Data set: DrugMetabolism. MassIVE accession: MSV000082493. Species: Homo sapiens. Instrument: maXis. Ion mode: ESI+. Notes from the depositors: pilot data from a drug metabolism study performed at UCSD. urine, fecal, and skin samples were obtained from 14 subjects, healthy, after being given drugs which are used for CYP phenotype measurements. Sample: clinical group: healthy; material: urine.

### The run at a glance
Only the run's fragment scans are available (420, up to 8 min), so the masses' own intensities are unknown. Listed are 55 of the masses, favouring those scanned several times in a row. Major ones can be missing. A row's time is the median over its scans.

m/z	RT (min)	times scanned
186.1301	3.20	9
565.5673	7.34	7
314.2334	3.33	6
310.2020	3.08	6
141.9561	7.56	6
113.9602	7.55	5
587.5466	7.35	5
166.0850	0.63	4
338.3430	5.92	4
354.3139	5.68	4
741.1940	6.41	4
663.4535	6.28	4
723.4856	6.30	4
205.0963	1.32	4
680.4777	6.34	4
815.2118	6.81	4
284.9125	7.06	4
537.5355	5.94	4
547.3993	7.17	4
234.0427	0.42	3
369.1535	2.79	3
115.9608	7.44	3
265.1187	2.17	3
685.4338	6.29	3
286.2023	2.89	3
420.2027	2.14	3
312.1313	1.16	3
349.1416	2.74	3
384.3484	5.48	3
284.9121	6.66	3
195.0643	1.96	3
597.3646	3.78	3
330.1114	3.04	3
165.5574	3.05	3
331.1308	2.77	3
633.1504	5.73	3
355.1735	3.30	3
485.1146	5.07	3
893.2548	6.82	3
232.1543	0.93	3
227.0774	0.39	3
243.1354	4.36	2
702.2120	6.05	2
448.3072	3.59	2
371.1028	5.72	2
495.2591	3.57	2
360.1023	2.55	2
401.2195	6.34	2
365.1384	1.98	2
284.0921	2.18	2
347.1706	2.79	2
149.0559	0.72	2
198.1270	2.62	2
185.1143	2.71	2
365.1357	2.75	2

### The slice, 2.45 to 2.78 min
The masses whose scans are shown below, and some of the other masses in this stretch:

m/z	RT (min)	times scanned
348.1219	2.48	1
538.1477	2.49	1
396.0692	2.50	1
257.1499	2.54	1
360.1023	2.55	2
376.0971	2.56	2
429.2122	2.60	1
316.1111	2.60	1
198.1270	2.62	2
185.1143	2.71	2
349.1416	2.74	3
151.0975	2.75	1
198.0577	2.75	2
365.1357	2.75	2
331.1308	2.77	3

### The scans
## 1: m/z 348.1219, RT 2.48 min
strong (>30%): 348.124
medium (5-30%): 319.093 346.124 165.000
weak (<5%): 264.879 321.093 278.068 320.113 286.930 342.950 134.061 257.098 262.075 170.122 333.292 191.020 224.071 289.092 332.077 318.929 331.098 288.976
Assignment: Tentative composition C21H18NO4+. A better scan would help confirm this.

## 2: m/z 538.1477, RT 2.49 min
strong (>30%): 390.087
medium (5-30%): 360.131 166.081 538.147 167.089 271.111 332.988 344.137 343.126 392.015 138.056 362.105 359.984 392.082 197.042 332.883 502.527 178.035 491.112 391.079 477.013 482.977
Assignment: Assigned ions: 392.015 C15H10N3O8S+, 178.035 C5H8NO6+, 166.081 C4H12N3O4+, 138.056 C4H12NO2S+. [M+H]+ of C23H27N3O10S; probably COc1ccc2nc(S(=O)Cc3ncc(COC4OC(C(=O)O)C(O)C(O)C4O)c(OC)c3C)[nH]c2c1 or a near isomer.
Structure candidates for C23H27N3O10S [M+H]+, most likely first:
- COc1ccc2nc(S(=O)Cc3ncc(COC4OC(C(=O)O)C(O)C(O)C4O)c(OC)c3C)[nH]c2c1: 0.45
- other: 0.55

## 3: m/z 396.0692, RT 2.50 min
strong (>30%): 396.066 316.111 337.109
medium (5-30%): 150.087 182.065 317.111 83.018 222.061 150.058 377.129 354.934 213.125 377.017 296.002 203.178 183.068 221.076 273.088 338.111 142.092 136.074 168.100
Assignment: Mass differences fit SO3 to 316.111. Ion C16H18N3O5S2+, likely [M+H]+ of C16H17N3O5S2; structure open. A better scan would help confirm this.
Structure candidates for C16H17N3O5S2 [M+H]+, most likely first:
- COc1c(C)cnc(CSc2nc3ccc(OS(=O)(=O)O)cc3[nH]2)c1C (in silico): 0.13
- other: 0.87

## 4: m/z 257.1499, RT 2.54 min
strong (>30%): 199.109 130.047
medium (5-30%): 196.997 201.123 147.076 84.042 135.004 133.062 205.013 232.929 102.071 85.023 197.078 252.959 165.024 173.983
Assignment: Tentative composition C12H21N2O4+. A better scan would help confirm this.

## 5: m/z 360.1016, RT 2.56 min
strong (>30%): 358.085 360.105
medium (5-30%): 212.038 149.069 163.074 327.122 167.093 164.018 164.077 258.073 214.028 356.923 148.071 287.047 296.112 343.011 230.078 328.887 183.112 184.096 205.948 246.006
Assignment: Ion formula C17H18N3O4S+; adduct and structure open. A better scan would help confirm this.

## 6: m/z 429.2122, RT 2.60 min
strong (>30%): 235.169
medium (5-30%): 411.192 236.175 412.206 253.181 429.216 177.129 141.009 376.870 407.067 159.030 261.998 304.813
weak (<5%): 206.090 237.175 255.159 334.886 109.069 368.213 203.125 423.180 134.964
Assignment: Fragment formulas: 253.181 C15H25O3+, 235.169 C15H23O2+. Tentative composition C21H33O9+.

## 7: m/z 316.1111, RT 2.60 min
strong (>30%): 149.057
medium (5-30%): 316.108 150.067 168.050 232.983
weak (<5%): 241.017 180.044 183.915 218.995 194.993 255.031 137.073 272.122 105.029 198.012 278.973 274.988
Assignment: Ion C16H18N3O2S+, likely [M+H]+ of C16H17N3O2S; structure open. Class: Benzimidazoles. A better scan would help confirm this.

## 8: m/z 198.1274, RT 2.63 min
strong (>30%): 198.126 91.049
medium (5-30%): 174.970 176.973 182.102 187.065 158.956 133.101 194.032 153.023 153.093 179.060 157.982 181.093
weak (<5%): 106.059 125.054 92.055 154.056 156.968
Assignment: Tentative composition C14H16N+. A better scan would help confirm this.

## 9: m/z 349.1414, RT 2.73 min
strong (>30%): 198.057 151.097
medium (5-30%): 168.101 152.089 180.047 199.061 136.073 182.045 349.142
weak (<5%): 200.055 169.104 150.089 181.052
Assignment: Tentative composition C20H22NaO4+. This ion alone may not settle the call. Much of the strong signal is not assigned to this ion.

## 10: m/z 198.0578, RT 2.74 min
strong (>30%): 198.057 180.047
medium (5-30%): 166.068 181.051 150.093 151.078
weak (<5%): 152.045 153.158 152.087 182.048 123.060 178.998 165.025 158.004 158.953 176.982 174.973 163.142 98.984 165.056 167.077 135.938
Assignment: Mass differences fit H2O to 180.047. Tentative composition C9H12NO2S+.

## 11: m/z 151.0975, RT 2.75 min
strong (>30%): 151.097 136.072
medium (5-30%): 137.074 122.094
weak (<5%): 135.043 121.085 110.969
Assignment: Tentative composition C7H11N4+.

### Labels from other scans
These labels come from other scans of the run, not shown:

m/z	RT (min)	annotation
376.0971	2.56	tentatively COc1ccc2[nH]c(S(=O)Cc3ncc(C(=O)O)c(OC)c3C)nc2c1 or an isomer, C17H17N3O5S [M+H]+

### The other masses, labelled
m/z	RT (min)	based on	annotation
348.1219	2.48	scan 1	tentatively C21H18NO4+
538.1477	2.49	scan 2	likely COc1ccc2nc(S(=O)Cc3ncc(COC4OC(C(=O)O)C(O)C(O)C4O)c(OC)c3C)[nH]c2c1 or an isomer, C23H27N3O10S [M+H]+
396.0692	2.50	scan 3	probably C16H17N3O5S2 [M+H]+
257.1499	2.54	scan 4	tentatively C12H21N2O4+
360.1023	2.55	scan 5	probably C17H18N3O4S+
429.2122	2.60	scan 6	tentatively C21H33O9+
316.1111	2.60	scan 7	probably C16H17N3O2S [M+H]+
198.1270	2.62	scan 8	tentatively C14H16N+
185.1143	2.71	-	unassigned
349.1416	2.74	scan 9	tentatively C20H22NaO4+ (the spectrum may be mixed)
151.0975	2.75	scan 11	tentatively C7H11N4+
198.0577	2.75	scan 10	tentatively C9H12NO2S+
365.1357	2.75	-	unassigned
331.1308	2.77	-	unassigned